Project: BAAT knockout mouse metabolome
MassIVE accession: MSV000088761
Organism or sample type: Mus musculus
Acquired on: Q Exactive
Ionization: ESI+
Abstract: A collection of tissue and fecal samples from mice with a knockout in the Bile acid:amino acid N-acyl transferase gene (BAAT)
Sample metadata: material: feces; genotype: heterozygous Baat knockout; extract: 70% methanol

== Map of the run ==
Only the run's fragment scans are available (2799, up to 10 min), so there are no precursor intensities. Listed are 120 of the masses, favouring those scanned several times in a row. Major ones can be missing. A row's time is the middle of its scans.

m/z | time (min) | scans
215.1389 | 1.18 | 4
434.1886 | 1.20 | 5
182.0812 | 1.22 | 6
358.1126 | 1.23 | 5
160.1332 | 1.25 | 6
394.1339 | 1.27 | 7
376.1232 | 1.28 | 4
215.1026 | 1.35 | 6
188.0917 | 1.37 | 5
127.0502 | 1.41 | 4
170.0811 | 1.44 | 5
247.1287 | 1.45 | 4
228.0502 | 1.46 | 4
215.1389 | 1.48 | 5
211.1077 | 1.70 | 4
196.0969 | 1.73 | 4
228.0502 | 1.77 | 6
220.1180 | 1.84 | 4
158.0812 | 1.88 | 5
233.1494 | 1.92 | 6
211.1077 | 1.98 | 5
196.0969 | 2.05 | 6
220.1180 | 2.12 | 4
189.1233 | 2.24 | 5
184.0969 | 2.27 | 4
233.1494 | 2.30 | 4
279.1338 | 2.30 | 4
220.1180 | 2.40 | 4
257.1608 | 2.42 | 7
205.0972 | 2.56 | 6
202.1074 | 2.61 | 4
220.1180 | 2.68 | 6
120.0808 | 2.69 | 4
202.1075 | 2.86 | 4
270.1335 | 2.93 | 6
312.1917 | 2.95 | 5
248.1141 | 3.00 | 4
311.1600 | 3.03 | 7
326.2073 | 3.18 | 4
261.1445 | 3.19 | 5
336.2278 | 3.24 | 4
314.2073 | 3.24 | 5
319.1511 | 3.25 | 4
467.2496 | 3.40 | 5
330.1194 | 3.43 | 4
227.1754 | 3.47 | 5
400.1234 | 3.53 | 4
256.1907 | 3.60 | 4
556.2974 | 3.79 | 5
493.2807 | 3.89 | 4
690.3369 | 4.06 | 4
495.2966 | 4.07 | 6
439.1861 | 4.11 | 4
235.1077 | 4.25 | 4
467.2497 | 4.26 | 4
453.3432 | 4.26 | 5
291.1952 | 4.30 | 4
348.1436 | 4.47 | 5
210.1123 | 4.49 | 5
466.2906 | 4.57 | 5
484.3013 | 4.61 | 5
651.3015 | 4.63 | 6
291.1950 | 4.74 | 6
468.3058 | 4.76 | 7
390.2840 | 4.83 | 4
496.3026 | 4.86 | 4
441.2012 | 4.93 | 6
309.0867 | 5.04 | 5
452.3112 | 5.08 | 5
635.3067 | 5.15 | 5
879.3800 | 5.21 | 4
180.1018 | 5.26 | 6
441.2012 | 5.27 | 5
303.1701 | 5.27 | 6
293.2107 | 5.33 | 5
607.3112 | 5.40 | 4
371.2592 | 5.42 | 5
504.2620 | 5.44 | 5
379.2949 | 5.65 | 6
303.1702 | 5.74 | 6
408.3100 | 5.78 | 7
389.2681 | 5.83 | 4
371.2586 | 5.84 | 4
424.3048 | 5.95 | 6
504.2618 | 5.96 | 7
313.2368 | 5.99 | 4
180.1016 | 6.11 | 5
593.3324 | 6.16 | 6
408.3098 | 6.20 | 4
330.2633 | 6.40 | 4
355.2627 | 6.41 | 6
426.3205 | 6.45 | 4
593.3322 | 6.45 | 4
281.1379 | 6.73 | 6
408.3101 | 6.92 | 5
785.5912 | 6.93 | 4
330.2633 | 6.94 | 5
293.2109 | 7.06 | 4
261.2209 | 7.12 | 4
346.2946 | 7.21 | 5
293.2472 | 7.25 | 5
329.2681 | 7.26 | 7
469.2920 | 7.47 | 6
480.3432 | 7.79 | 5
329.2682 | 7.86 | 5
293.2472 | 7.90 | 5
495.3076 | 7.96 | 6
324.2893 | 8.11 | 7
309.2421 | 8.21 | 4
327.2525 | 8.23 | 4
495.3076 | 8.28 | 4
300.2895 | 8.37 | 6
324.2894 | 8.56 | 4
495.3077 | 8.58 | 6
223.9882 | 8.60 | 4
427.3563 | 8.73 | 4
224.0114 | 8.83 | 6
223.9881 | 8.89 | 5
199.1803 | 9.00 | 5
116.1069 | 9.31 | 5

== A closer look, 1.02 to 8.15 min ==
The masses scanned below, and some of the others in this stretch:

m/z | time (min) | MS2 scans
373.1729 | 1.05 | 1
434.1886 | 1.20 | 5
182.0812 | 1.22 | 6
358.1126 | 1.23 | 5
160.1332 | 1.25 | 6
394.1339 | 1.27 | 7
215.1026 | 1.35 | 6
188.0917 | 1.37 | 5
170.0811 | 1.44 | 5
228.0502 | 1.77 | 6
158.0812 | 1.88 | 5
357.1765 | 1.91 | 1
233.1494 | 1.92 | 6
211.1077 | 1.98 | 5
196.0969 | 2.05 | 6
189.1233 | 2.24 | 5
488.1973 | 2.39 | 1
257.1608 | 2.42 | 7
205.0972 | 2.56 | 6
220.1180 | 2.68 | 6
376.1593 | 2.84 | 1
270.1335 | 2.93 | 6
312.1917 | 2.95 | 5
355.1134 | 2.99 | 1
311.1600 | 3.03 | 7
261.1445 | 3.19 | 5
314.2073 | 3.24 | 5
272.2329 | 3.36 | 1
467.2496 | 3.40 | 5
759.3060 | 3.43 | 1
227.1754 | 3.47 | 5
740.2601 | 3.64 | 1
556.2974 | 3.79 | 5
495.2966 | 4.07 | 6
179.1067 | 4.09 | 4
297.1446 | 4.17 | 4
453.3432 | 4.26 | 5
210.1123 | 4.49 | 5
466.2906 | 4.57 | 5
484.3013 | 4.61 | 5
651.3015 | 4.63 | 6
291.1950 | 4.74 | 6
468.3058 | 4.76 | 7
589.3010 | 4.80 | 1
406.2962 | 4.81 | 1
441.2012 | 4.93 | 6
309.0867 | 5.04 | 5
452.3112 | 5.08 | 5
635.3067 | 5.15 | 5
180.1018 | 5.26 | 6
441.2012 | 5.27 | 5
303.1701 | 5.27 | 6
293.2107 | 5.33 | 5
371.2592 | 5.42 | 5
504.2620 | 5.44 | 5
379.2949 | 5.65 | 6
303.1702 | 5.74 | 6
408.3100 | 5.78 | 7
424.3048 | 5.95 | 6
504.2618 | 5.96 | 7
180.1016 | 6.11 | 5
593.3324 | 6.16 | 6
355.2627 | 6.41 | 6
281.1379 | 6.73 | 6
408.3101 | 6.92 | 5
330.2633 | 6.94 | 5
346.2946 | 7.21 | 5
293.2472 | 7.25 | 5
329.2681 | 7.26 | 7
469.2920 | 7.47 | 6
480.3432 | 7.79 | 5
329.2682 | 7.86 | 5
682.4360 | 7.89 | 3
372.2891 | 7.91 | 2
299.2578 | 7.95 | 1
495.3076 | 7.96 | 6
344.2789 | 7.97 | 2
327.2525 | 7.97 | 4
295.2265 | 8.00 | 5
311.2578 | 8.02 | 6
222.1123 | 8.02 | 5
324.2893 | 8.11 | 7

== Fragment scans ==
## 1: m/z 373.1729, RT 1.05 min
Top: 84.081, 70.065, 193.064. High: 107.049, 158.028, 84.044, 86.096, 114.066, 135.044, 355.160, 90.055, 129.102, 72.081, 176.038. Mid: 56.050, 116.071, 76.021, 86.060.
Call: Tentative composition C13H30N2O8P+. This ion alone may not settle the call.
Peaks:
- m/z 56.050 C3H6N+
- m/z 70.065 C4H8N+
- m/z 72.081 C4H10N+
- m/z 84.044 C4H6NO+
- m/z 84.081 C5H10N+
- m/z 86.060 C4H8NO+
- m/z 86.096 C5H12N+
- m/z 90.055 C3H8NO2+
- m/z 107.049 C7H7O+
- m/z 116.071 C5H10NO2+
- m/z 129.102 C6H13N2O+
- m/z 135.044 C8H7O2+

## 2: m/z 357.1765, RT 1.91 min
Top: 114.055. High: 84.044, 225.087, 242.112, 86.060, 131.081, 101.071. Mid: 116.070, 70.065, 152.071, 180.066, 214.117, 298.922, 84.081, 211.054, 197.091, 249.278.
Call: C15H25N4O6+; most likely C15H24N4O6 as [M+H]+. No structure assigned. Likely class: Carboxylic acids and derivatives.
Peaks:
- m/z 70.065 C4H8N+
- m/z 84.044 C4H6NO+
- m/z 84.081 C5H10N+
- m/z 86.060 C4H8NO+
- m/z 101.071 C4H9N2O+
- m/z 114.055 C5H8NO2+
- m/z 116.070 C5H10NO2+
- m/z 131.081 C5H11N2O2+
- m/z 152.071 C8H10NO2+
- m/z 180.066 C9H10NO3+
- m/z 197.091 C9H13N2O3+
- m/z 214.117 C9H16N3O3+
- m/z 225.087 C10H13N2O4+
- m/z 242.112 C10H16N3O4+

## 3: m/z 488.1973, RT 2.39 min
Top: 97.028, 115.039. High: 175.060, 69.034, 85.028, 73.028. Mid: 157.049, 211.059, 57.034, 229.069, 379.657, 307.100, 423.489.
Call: C18H34NO14+; most likely C18H30O14 as [M+NH4]+. No structure assigned. Likely class: Organooxygen compounds.
Peaks:
- m/z 57.034 C3H5O+
- m/z 69.034 C4H5O+
- m/z 73.028 C3H5O2+
- m/z 85.028 C4H5O2+
- m/z 97.028 C5H5O2+
- m/z 115.039 C5H7O3+
- m/z 157.049 C7H9O4+
- m/z 175.060 C7H11O5+
- m/z 211.059 C10H11O5+
- m/z 229.069 C10H13O6+

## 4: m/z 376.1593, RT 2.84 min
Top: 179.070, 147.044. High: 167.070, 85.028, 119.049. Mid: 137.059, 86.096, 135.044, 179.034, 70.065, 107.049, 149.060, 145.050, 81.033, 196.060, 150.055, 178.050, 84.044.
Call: C16H26NO9+; most likely C16H22O9 as [M+NH4]+. No structure assigned.
Candidates for C16H22O9 [M+NH4]+, with the chance of each:
- COc1cc(C2OC2CO)ccc1OC1OC(CO)C(O)C(O)C1O (in silico), p=0.06
- COc1cc(C2OC3OC(CO)C(O)C(O)C3OC2CO)ccc1O, p=0.05
- something else, p=0.89
Peaks:
- m/z 81.033 C5H5O+
- m/z 85.028 C4H5O2+
- m/z 107.049 C7H7O+
- m/z 119.049 C8H7O+
- m/z 135.044 C8H7O2+
- m/z 137.059 C8H9O2+
- m/z 145.050 C6H9O4+
- m/z 147.044 C9H7O2+
- m/z 149.060 C9H9O2+
- m/z 150.055 C8H8NO2+
- m/z 167.070 C9H11O3+
- m/z 178.050 C9H8NO3+
- m/z 179.034 C9H7O4+
- m/z 179.070 C10H11O3+
- m/z 196.060 C9H10NO4+

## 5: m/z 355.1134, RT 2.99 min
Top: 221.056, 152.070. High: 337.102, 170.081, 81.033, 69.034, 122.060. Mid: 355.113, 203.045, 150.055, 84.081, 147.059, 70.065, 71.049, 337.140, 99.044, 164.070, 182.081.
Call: Tentative composition C15H19N2O8+.
Peaks:
- m/z 69.034 C4H5O+
- m/z 70.065 C4H8N+
- m/z 71.049 C4H7O+
- m/z 81.033 C5H5O+
- m/z 84.081 C5H10N+
- m/z 99.044 C5H7O2+
- m/z 122.060 C7H8NO+
- m/z 150.055 C8H8NO2+
- m/z 152.070 C8H10NO2+
- m/z 164.070 C9H10NO2+
- m/z 170.081 C8H12NO3+
- m/z 182.081 C9H12NO3+
- m/z 203.045 C10H7N2O3+
- m/z 221.056 C10H9N2O4+
- m/z 337.102 C15H17N2O7+ loss of H2O
- m/z 355.113 precursor

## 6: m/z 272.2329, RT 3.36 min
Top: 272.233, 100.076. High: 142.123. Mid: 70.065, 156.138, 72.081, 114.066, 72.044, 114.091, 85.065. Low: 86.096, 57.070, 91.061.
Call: C14H30N3O2+; most likely C14H29N3O2 as [M+H]+. No structure assigned.
Candidates for C14H29N3O2 [M+H]+, with the chance of each:
- CCCCC(=O)NCCCCNCCCNC(C)=O (in silico), p=0.16
- CCCCC(=O)NCCCNCCCCNC(C)=O (in silico), p=0.05
- something else, p=0.79
Peaks:
- m/z 57.070 C4H9+
- m/z 70.065 C4H8N+
- m/z 72.044 C3H6NO+
- m/z 72.081 C4H10N+
- m/z 85.065 C5H9O+
- m/z 86.096 C5H12N+
- m/z 100.076 C5H10NO+
- m/z 114.066 C4H8N3O+
- m/z 114.091 C6H12NO+
- m/z 142.123 C8H16NO+
- m/z 156.138 C9H18NO+
- m/z 272.233 precursor

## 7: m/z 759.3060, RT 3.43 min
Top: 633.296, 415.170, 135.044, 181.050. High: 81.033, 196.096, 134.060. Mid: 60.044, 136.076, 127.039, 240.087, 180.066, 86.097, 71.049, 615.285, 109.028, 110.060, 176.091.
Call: By mass alone: 136.076 C8H10NO+, 127.039 C6H7O3+, 110.060 C6H8NO+, 109.028 C6H5O2+, 86.097 C5H12N+, 81.033 C5H5O+, 71.049 C4H7O+, 60.044 C2H6NO+. Commonly read as 136.076 (tyrosine immonium), 86.097 (leucine or isoleucine immonium), though other structures fit.

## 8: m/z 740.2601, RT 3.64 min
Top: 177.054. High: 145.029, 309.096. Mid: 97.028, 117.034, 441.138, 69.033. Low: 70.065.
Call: C30H46NO20+; most likely C30H42O20 as [M+NH4]+. No structure assigned.
Candidates for C30H42O20 [M+NH4]+, with the chance of each:
- COc1cc(C=CC(=O)OCC2OC(OC3C(O)COC(OC4COC(OC5COC(O)C(O)C5O)C(O)C4O)C3O)C(O)C2O)ccc1O, p=0.09
- COc1cc(C=CC(=O)OCC2OC(OC3C(O)COC(OC4COC(O)C(O)C4O)C3O)C(OC3OCC(O)C(O)C3O)C2O)ccc1O, p=0.07
- COc1cc(C=CC(=O)OCC2OC(OC3C(OC4OCC(O)C(O)C4O)COC(OC(CO)C(O)C(O)C=O)C3O)C(O)C2O)ccc1O, p=0.04
- something else, p=0.80
Peaks:
- m/z 69.033 C4H5O+
- m/z 97.028 C5H5O2+
- m/z 117.034 C8H5O+
- m/z 145.029 C9H5O2+
- m/z 177.054 C10H9O3+
- m/z 309.096 C15H17O7+
- m/z 441.138 C20H25O11+

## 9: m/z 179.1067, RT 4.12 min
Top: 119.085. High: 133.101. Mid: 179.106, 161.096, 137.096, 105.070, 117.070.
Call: Composition C11H15O2+; not identified further.
Peaks:
- m/z 105.070 C8H9+ loss of C3H6O2
- m/z 117.070 C9H9+ loss of C2H6O2
- m/z 119.085 C9H11+ loss of C2H4O2
- m/z 133.101 C10H13+ loss of CH2O2
- m/z 137.096 C9H13O+ loss of C2H2O
- m/z 161.096 C11H13O+ loss of H2O
- m/z 179.106 precursor

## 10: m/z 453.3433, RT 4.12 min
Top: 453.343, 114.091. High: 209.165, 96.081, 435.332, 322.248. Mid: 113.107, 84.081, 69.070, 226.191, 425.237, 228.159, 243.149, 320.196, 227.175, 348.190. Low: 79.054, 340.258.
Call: Composition C24H45N4O4+; not identified further.
Peaks:
- m/z 69.070 C5H9+
- m/z 79.054 C6H7+
- m/z 84.081 C5H10N+
- m/z 96.081 C6H10N+
- m/z 113.107 C6H13N2+
- m/z 114.091 C6H12NO+
- m/z 209.165 C12H21N2O+
- m/z 226.191 C12H24N3O+
- m/z 227.175 C12H23N2O2+
- m/z 228.159 C12H22NO3+
- m/z 243.149 C15H19N2O+
- m/z 322.248 C18H32N3O2+
- m/z 340.258 C18H34N3O3+
- m/z 435.332 C24H43N4O3+ loss of H2O
- m/z 453.343 precursor

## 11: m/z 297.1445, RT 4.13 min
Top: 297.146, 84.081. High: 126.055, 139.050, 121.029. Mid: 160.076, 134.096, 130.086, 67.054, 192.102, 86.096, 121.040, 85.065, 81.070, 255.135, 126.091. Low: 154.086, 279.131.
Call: Tentative composition C14H21N2O5+.
Peaks:
- m/z 67.054 C5H7+
- m/z 81.070 C6H9+
- m/z 84.081 C5H10N+
- m/z 85.065 C5H9O+
- m/z 86.096 C5H12N+
- m/z 121.029 C7H5O2+
- m/z 121.040 C6H5N2O+
- m/z 126.055 C6H8NO2+
- m/z 126.091 C7H12NO+
- m/z 130.086 C6H12NO2+
- m/z 134.096 C9H12N+
- m/z 139.050 C6H7N2O2+
- m/z 154.086 C8H12NO2+
- m/z 160.076 C10H10NO+
- m/z 192.102 C11H14NO2+
- m/z 297.146 precursor

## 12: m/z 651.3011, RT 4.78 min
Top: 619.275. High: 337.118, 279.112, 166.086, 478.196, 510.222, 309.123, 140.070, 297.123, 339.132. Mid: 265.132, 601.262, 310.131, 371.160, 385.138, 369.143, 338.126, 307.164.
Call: C34H43N4O9+; most likely C34H42N4O9 as [M+H]+. No structure assigned. Likely class: Tetrapyrroles and derivatives.
Candidates for C34H42N4O9 [M+H]+, with the chance of each:
- COC(=O)C1C(=O)c2c([nH]c(CC3NC(=O)C(C)=C3CCO)c2C)C1c1[nH]c(CC2NC(=O)C(CCO)=C2C)c(C)c1CCC(=O)O (in silico), p=0.06
- COC(=O)C1C(=O)c2c([nH]c(Cc3[nH]c(C=O)c(C)c3CCO)c2C)C1c1[nH]c(CC2NC(=O)C(CO)C2C)c(C)c1CCC(=O)O (in silico), p=0.04
- something else, p=0.90
Peaks:
- m/z 140.070 C7H10NO2+
- m/z 166.086 C9H12NO2+
- m/z 265.132 C17H17N2O+
- m/z 279.112 C17H15N2O2+
- m/z 297.123 C17H17N2O3+
- m/z 307.164 C16H23N2O4+
- m/z 309.123 C18H17N2O3+
- m/z 310.131 C18H18N2O3+•
- m/z 337.118 C19H17N2O4+
- m/z 338.126 C19H18N2O4+•
- m/z 339.132 C19H19N2O4+
- m/z 369.143 C20H21N2O5+
- m/z 371.160 C20H23N2O5+
- m/z 385.138 C20H21N2O6+
- m/z 478.196 C26H28N3O6+
- m/z 510.222 C27H32N3O7+
- m/z 619.275 C33H39N4O8+ loss of CH4O

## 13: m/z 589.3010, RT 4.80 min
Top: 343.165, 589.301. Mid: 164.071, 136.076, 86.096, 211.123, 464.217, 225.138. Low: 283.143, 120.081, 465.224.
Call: Tentatively C=CC1=C(C)C(CC2=NC(=Cc3[nH]c(CC4NC(=O)C(C)=C4CC)c(C)c3CCC(=O)O)C(CCC(=O)O)=C2C)NC1=O (C33H40N4O6, [M+H]+).
Candidates for C33H40N4O6 [M+H]+, with the chance of each:
- C=CC1=C(C)C(CC2=NC(=Cc3[nH]c(CC4NC(=O)C(C)=C4CC)c(C)c3CCC(=O)O)C(CCC(=O)O)=C2C)NC1=O, p=0.63
- something else, p=0.37
Peaks:
- m/z 86.096 C5H12N+
- m/z 120.081 C8H10N+
- m/z 136.076 C8H10NO+
- m/z 164.071 C9H10NO2+
- m/z 211.123 C14H15N2+
- m/z 225.138 C15H17N2+
- m/z 283.143 C17H19N2O2+
- m/z 343.165 C19H23N2O4+
- m/z 464.217 C26H30N3O5+
- m/z 589.301 precursor

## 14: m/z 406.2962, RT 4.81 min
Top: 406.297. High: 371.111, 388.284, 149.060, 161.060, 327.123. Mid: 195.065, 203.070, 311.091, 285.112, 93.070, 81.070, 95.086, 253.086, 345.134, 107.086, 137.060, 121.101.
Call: Tentative composition C24H40NO4+. This spectrum alone may not be enough to confirm it.
Peaks:
- m/z 81.070 C6H9+
- m/z 93.070 C7H9+
- m/z 95.086 C7H11+
- m/z 107.086 C8H11+
- m/z 121.101 C9H13+
- m/z 137.060 C8H9O2+
- m/z 149.060 C9H9O2+
- m/z 161.060 C10H9O2+
- m/z 195.065 C10H11O4+
- m/z 203.070 C12H11O3+
- m/z 388.284 C24H38NO3+ loss of H2O
- m/z 406.297 precursor

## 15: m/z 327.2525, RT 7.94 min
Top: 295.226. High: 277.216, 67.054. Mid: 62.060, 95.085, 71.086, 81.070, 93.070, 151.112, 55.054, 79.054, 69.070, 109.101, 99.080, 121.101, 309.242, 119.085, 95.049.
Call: C19H35O4+; most likely C19H34O4 as [M+H]+. No structure assigned.
Peaks:
- m/z 55.054 C4H7+
- m/z 67.054 C5H7+
- m/z 69.070 C5H9+
- m/z 71.086 C5H11+
- m/z 79.054 C6H7+
- m/z 81.070 C6H9+
- m/z 93.070 C7H9+
- m/z 95.049 C6H7O+
- m/z 95.085 C7H11+
- m/z 99.080 C6H11O+
- m/z 109.101 C8H13+
- m/z 119.085 C9H11+
- m/z 121.101 C9H13+
- m/z 151.112 C10H15O+
- m/z 277.216 C18H29O2+
- m/z 295.226 C18H31O3+ loss of CH4O
- m/z 309.242 C19H33O3+ loss of H2O

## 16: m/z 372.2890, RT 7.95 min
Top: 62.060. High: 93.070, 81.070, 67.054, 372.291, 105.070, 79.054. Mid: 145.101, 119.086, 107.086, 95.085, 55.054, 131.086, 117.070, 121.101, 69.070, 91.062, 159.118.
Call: [M+H]+ of NAE 22:6, C24H37NO2 (rule-based lipid annotation). The chain is known only by its carbons and double bonds.
Peaks:
- m/z 55.054 C4H7+
- m/z 62.060 C2H8NO+
- m/z 67.054 C5H7+
- m/z 69.070 C5H9+
- m/z 79.054 C6H7+
- m/z 81.070 C6H9+
- m/z 93.070 C7H9+
- m/z 95.085 C7H11+
- m/z 105.070 C8H9+
- m/z 107.086 C8H11+
- m/z 117.070 C9H9+
- m/z 119.086 C9H11+
- m/z 121.101 C9H13+
- m/z 131.086 C10H11+
- m/z 145.101 C11H13+
- m/z 159.118 C12H15+
- m/z 372.291 precursor

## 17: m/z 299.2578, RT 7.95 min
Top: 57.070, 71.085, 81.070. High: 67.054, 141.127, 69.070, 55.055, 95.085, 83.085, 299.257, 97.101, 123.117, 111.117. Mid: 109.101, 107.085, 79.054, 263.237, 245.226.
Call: C18H35O3+; most likely C18H34O3 as [M+H]+. No structure assigned. Likely class: Fatty Acyls.
Candidates for C18H34O3 [M+H]+, with the chance of each:
- 9-Oxooctadecanoic acid, CCCCCCCCCC(=O)CCCCCCCC(=O)O, p=0.46
- 10-Oxooctadecanoic acid, CCCCCCCCC(=O)CCCCCCCCC(=O)O, p=0.05
- FA 18:1+1O, CCCCCCCCC1OC1CCCCCCCC(=O)O, p=0.04
- something else, p=0.45
Peaks:
- m/z 55.055 C4H7+
- m/z 57.070 C4H9+
- m/z 67.054 C5H7+
- m/z 69.070 C5H9+
- m/z 71.085 C5H11+
- m/z 79.054 C6H7+
- m/z 81.070 C6H9+
- m/z 83.085 C6H11+
- m/z 95.085 C7H11+
- m/z 97.101 C7H13+
- m/z 107.085 C8H11+
- m/z 109.101 C8H13+
- m/z 111.117 C8H15+
- m/z 123.117 C9H15+
- m/z 141.127 C9H17O+
- m/z 245.226 C18H29+ loss of 3 H2O
- m/z 263.237 C18H31O+ loss of 2 H2O
- m/z 299.257 precursor

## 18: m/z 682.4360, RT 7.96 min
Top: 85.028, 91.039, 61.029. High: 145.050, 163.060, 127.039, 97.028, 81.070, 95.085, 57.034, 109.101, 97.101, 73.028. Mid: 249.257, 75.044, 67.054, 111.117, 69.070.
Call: C33H64NO13+; most likely C33H60O13 as [M+NH4]+. No structure assigned.
Peaks:
- m/z 57.034 C3H5O+
- m/z 61.029 C2H5O2+
- m/z 67.054 C5H7+
- m/z 69.070 C5H9+
- m/z 73.028 C3H5O2+
- m/z 75.044 C3H7O2+
- m/z 81.070 C6H9+
- m/z 85.028 C4H5O2+
- m/z 91.039 C3H7O3+
- m/z 95.085 C7H11+
- m/z 97.028 C5H5O2+
- m/z 97.101 C7H13+
- m/z 109.101 C8H13+
- m/z 111.117 C8H15+
- m/z 127.039 C6H7O3+
- m/z 145.050 C6H9O4+
- m/z 163.060 C6H11O5+
- m/z 249.257 C18H33+

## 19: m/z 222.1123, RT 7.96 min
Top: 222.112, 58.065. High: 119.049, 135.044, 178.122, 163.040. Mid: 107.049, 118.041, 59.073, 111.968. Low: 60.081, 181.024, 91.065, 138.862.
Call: Composition C12H16NO3+; not identified further.
Peaks:
- m/z 58.065 C3H8N+
- m/z 60.081 C3H10N+
- m/z 107.049 C7H7O+
- m/z 118.041 C8H6O+•
- m/z 119.049 C8H7O+
- m/z 135.044 C8H7O2+ loss of C4H9NO
- m/z 163.040 C9H7O3+ loss of C3H9N
- m/z 178.122 C11H16NO+ loss of CO2
- m/z 222.112 precursor

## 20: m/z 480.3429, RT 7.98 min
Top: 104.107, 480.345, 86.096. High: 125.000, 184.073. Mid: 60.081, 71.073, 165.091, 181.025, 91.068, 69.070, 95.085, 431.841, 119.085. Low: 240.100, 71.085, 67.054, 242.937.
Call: Composition C24H51NO6P+; not identified further. Likely class: Glycerophospholipids.
Peaks:
- m/z 60.081 C3H10N+
- m/z 67.054 C5H7+
- m/z 69.070 C5H9+
- m/z 71.085 C5H11+
- m/z 86.096 C5H12N+
- m/z 95.085 C7H11+
- m/z 104.107 C5H14NO+
- m/z 119.085 C9H11+
- m/z 125.000 C2H6O4P+
- m/z 165.091 C10H13O2+
- m/z 181.025 C5H10O5P+
- m/z 184.073 C5H15NO4P+
- m/z 240.100 C8H19NO5P+
- m/z 480.345 precursor

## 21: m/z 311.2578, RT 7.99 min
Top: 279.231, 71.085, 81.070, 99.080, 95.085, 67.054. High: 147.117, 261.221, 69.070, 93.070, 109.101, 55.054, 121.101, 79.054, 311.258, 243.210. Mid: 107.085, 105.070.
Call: Composition C19H35O3+; not identified further.
Peaks:
- m/z 55.054 C4H7+
- m/z 67.054 C5H7+
- m/z 69.070 C5H9+
- m/z 71.085 C5H11+
- m/z 79.054 C6H7+
- m/z 81.070 C6H9+
- m/z 93.070 C7H9+
- m/z 95.085 C7H11+
- m/z 99.080 C6H11O+
- m/z 105.070 C8H9+
- m/z 107.085 C8H11+
- m/z 109.101 C8H13+
- m/z 121.101 C9H13+
- m/z 147.117 C11H15+
- m/z 243.210 C18H27+
- m/z 261.221 C18H29O+
- m/z 279.231 C18H31O2+ loss of CH4O
- m/z 311.258 precursor

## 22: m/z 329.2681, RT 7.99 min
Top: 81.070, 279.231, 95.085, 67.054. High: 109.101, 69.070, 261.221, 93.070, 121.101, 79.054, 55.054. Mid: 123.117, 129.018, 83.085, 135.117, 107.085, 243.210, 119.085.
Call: C19H37O4+; most likely C19H36O4 as [M+H]+. No structure assigned.
Peaks:
- m/z 55.054 C4H7+
- m/z 67.054 C5H7+
- m/z 69.070 C5H9+
- m/z 79.054 C6H7+
- m/z 81.070 C6H9+
- m/z 83.085 C6H11+
- m/z 93.070 C7H9+
- m/z 95.085 C7H11+
- m/z 107.085 C8H11+
- m/z 109.101 C8H13+
- m/z 119.085 C9H11+
- m/z 121.101 C9H13+
- m/z 123.117 C9H15+
- m/z 135.117 C10H15+
- m/z 243.210 C18H27+
- m/z 261.221 C18H29O+
- m/z 279.231 C18H31O2+

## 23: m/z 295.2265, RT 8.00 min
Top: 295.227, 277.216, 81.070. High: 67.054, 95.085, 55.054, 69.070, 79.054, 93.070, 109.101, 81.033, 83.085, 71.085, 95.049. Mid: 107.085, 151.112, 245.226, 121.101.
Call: Composition C18H31O3+; not identified further.
Peaks:
- m/z 55.054 C4H7+
- m/z 67.054 C5H7+
- m/z 69.070 C5H9+
- m/z 71.085 C5H11+
- m/z 79.054 C6H7+
- m/z 81.033 C5H5O+
- m/z 81.070 C6H9+
- m/z 83.085 C6H11+
- m/z 93.070 C7H9+
- m/z 95.049 C6H7O+
- m/z 95.085 C7H11+
- m/z 107.085 C8H11+
- m/z 109.101 C8H13+
- m/z 121.101 C9H13+
- m/z 151.112 C10H15O+
- m/z 277.216 C18H29O2+ loss of H2O
- m/z 295.227 precursor

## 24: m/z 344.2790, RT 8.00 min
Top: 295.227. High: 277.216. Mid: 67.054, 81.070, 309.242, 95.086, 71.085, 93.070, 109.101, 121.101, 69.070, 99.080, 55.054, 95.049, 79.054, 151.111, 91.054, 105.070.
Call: Composition C19H38NO4+; not identified further.
Peaks:
- m/z 55.054 C4H7+
- m/z 67.054 C5H7+
- m/z 69.070 C5H9+
- m/z 71.085 C5H11+
- m/z 79.054 C6H7+
- m/z 81.070 C6H9+
- m/z 91.054 C7H7+
- m/z 93.070 C7H9+
- m/z 95.049 C6H7O+
- m/z 95.086 C7H11+
- m/z 99.080 C6H11O+
- m/z 105.070 C8H9+
- m/z 109.101 C8H13+
- m/z 121.101 C9H13+
- m/z 151.111 C10H15O+
- m/z 277.216 C18H29O2+
- m/z 295.227 C18H31O3+
- m/z 309.242 C19H33O3+ loss of H2O + NH3

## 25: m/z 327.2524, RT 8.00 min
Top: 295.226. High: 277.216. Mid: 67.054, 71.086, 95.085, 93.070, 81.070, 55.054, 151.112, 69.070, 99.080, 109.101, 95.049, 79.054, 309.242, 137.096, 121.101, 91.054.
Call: C19H35O4+; most likely C19H34O4 as [M+H]+. No structure assigned.
Peaks:
- m/z 55.054 C4H7+
- m/z 67.054 C5H7+
- m/z 69.070 C5H9+
- m/z 71.086 C5H11+
- m/z 79.054 C6H7+
- m/z 81.070 C6H9+
- m/z 91.054 C7H7+
- m/z 93.070 C7H9+
- m/z 95.049 C6H7O+
- m/z 95.085 C7H11+
- m/z 99.080 C6H11O+
- m/z 109.101 C8H13+
- m/z 121.101 C9H13+
- m/z 137.096 C9H13O+
- m/z 151.112 C10H15O+
- m/z 277.216 C18H29O2+
- m/z 295.226 C18H31O3+ loss of CH4O
- m/z 309.242 C19H33O3+ loss of H2O

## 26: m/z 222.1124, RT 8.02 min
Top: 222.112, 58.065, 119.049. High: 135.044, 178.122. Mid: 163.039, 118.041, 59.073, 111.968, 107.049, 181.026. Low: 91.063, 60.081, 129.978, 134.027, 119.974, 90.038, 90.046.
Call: Composition C12H16NO3+; not identified further.
Peaks:
- m/z 58.065 C3H8N+
- m/z 60.081 C3H10N+
- m/z 107.049 C7H7O+
- m/z 118.041 C8H6O+•
- m/z 119.049 C8H7O+
- m/z 135.044 C8H7O2+ loss of C4H9NO
- m/z 163.039 C9H7O3+ loss of C3H9N
- m/z 178.122 C11H16NO+ loss of CO2
- m/z 222.112 precursor

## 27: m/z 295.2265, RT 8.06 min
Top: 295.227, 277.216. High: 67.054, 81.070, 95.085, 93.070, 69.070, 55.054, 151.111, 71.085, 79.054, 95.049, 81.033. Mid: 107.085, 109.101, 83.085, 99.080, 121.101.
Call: Composition C18H31O3+; not identified further.
Peaks:
- m/z 55.054 C4H7+
- m/z 67.054 C5H7+
- m/z 69.070 C5H9+
- m/z 71.085 C5H11+
- m/z 79.054 C6H7+
- m/z 81.033 C5H5O+
- m/z 81.070 C6H9+
- m/z 83.085 C6H11+
- m/z 93.070 C7H9+
- m/z 95.049 C6H7O+
- m/z 95.085 C7H11+
- m/z 99.080 C6H11O+
- m/z 107.085 C8H11+
- m/z 109.101 C8H13+
- m/z 121.101 C9H13+
- m/z 151.111 C10H15O+
- m/z 277.216 C18H29O2+ loss of H2O
- m/z 295.227 precursor

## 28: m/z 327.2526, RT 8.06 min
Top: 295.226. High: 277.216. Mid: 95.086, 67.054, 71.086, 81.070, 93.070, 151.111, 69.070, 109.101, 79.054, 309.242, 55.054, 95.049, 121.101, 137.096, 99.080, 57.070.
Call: C19H35O4+; most likely C19H34O4 as [M+H]+. No structure assigned.
Peaks:
- m/z 55.054 C4H7+
- m/z 57.070 C4H9+
- m/z 67.054 C5H7+
- m/z 69.070 C5H9+
- m/z 71.086 C5H11+
- m/z 79.054 C6H7+
- m/z 81.070 C6H9+
- m/z 93.070 C7H9+
- m/z 95.049 C6H7O+
- m/z 95.086 C7H11+
- m/z 99.080 C6H11O+
- m/z 109.101 C8H13+
- m/z 121.101 C9H13+
- m/z 137.096 C9H13O+
- m/z 151.111 C10H15O+
- m/z 277.216 C18H29O2+
- m/z 295.226 C18H31O3+ loss of CH4O
- m/z 309.242 C19H33O3+ loss of H2O

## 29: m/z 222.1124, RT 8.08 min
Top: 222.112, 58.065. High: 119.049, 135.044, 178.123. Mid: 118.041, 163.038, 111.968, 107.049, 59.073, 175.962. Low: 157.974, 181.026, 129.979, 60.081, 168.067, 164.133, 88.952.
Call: Composition C12H16NO3+; not identified further.
Peaks:
- m/z 58.065 C3H8N+
- m/z 60.081 C3H10N+
- m/z 107.049 C7H7O+
- m/z 118.041 C8H6O+•
- m/z 119.049 C8H7O+
- m/z 135.044 C8H7O2+ loss of C4H9NO
- m/z 163.038 C9H7O3+ loss of C3H9N
- m/z 178.123 C11H16NO+ loss of CO2
- m/z 222.112 precursor

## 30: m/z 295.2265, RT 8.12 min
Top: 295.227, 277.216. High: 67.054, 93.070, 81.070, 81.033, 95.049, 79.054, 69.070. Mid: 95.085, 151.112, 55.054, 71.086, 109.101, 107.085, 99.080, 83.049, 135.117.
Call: Composition C18H31O3+; not identified further.
Peaks:
- m/z 55.054 C4H7+
- m/z 67.054 C5H7+
- m/z 69.070 C5H9+
- m/z 71.086 C5H11+
- m/z 79.054 C6H7+
- m/z 81.033 C5H5O+
- m/z 81.070 C6H9+
- m/z 83.049 C5H7O+
- m/z 93.070 C7H9+
- m/z 95.049 C6H7O+
- m/z 95.085 C7H11+
- m/z 99.080 C6H11O+
- m/z 107.085 C8H11+
- m/z 109.101 C8H13+
- m/z 135.117 C10H15+
- m/z 151.112 C10H15O+
- m/z 277.216 C18H29O2+ loss of H2O
- m/z 295.227 precursor

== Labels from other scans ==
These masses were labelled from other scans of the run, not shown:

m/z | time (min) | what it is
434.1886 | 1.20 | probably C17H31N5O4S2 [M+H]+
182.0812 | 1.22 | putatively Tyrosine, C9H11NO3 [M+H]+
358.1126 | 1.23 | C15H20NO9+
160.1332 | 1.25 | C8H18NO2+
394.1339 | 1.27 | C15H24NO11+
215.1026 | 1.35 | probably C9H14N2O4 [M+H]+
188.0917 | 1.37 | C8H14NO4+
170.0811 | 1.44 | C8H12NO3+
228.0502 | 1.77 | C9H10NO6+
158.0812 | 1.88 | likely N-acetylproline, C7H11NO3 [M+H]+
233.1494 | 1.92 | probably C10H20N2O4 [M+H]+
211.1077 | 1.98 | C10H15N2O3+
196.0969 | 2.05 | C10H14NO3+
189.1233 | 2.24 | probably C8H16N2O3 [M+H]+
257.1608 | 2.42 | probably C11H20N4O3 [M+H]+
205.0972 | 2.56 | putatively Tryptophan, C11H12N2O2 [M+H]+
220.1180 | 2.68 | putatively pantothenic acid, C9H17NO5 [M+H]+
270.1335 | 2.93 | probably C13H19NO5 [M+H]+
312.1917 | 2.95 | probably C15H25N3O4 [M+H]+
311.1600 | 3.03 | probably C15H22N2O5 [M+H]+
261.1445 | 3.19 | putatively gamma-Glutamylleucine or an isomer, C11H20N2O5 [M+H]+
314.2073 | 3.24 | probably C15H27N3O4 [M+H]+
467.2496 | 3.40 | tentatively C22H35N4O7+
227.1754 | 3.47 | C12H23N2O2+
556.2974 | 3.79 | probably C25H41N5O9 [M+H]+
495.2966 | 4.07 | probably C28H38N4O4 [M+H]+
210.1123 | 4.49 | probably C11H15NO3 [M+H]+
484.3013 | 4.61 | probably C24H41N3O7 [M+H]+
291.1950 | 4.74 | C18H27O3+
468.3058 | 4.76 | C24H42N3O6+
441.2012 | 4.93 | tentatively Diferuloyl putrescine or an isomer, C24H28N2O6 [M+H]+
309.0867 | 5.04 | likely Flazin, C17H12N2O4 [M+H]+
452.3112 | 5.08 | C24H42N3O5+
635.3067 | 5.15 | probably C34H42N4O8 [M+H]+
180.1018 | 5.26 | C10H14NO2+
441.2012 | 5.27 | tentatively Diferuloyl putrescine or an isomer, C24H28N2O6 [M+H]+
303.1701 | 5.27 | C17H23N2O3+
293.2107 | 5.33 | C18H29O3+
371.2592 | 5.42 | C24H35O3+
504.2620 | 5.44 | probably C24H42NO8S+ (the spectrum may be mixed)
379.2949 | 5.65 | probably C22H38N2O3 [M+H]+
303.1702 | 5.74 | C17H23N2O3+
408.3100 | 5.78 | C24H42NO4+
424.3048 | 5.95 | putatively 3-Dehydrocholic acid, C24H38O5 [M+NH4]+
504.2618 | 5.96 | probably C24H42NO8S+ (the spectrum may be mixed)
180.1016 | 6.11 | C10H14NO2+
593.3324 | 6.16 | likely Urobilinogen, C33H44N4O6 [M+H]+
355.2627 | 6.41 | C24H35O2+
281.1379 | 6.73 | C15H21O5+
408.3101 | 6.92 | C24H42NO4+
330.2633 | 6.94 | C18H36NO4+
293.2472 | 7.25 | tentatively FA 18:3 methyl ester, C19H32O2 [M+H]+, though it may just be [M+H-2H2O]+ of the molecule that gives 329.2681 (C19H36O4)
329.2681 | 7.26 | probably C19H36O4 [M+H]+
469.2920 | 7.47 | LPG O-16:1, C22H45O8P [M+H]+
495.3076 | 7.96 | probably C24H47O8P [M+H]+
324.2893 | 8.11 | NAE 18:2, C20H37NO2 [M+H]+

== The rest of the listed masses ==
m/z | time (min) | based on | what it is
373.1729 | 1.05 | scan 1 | tentatively C13H30N2O8P+
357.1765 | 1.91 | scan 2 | probably C15H24N4O6 [M+H]+
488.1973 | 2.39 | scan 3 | probably C18H30O14 [M+NH4]+
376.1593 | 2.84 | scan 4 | probably C16H22O9 [M+NH4]+
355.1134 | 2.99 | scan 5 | tentatively C15H19N2O8+
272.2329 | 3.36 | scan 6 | probably C14H29N3O2 [M+H]+
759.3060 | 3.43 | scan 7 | no label
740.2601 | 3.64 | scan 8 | probably C30H42O20 [M+NH4]+
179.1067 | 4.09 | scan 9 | C11H15O2+
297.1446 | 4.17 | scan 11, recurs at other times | tentatively C14H21N2O5+ (perhaps background, or a peak's tail)
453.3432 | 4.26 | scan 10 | C24H45N4O4+
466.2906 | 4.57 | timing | probably [M+H-H2O]+ of the molecule that gives 484.3013 (C24H41N3O7)
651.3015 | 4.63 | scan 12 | probably C34H42N4O9 [M+H]+
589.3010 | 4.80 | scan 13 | tentatively C=CC1=C(C)C(CC2=NC(=Cc3[nH]c(CC4NC(=O)C(C)=C4CC)c(C)c3CCC(=O)O)C(CCC(=O)O)=C2C)NC1=O, C33H40N4O6 [M+H]+
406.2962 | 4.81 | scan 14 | tentatively C24H40NO4+
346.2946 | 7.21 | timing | probably [M+NH4]+ of the molecule that gives 329.2681 (C19H36O4)
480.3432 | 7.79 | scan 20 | C24H51NO6P+
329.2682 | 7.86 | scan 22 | probably C19H36O4 [M+H]+
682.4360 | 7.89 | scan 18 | probably C33H60O13 [M+NH4]+
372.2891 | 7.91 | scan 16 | NAE 22:6, C24H37NO2 [M+H]+
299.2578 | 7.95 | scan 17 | probably C18H34O3 [M+H]+
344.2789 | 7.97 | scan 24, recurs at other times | C19H38NO4+ (perhaps background, or a peak's tail)
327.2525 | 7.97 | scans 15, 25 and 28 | probably C19H34O4 [M+H]+
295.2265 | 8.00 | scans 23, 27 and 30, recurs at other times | C18H31O3+ (perhaps background, or a peak's tail)
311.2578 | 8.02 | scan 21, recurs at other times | C19H35O3+ (perhaps background, or a peak's tail)
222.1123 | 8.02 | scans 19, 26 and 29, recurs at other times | C12H16NO3+ (perhaps background, or a peak's tail)

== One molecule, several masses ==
- At 4.61 min, 2 masses probably come from one molecule, C24H41N3O7: 484.3013 [M+H]+ and 466.2906 [M+H-H2O]+.
- At 7.26 min, 2 masses probably come from one molecule, C19H36O4: 329.2681 [M+H]+ and 346.2946 [M+NH4]+.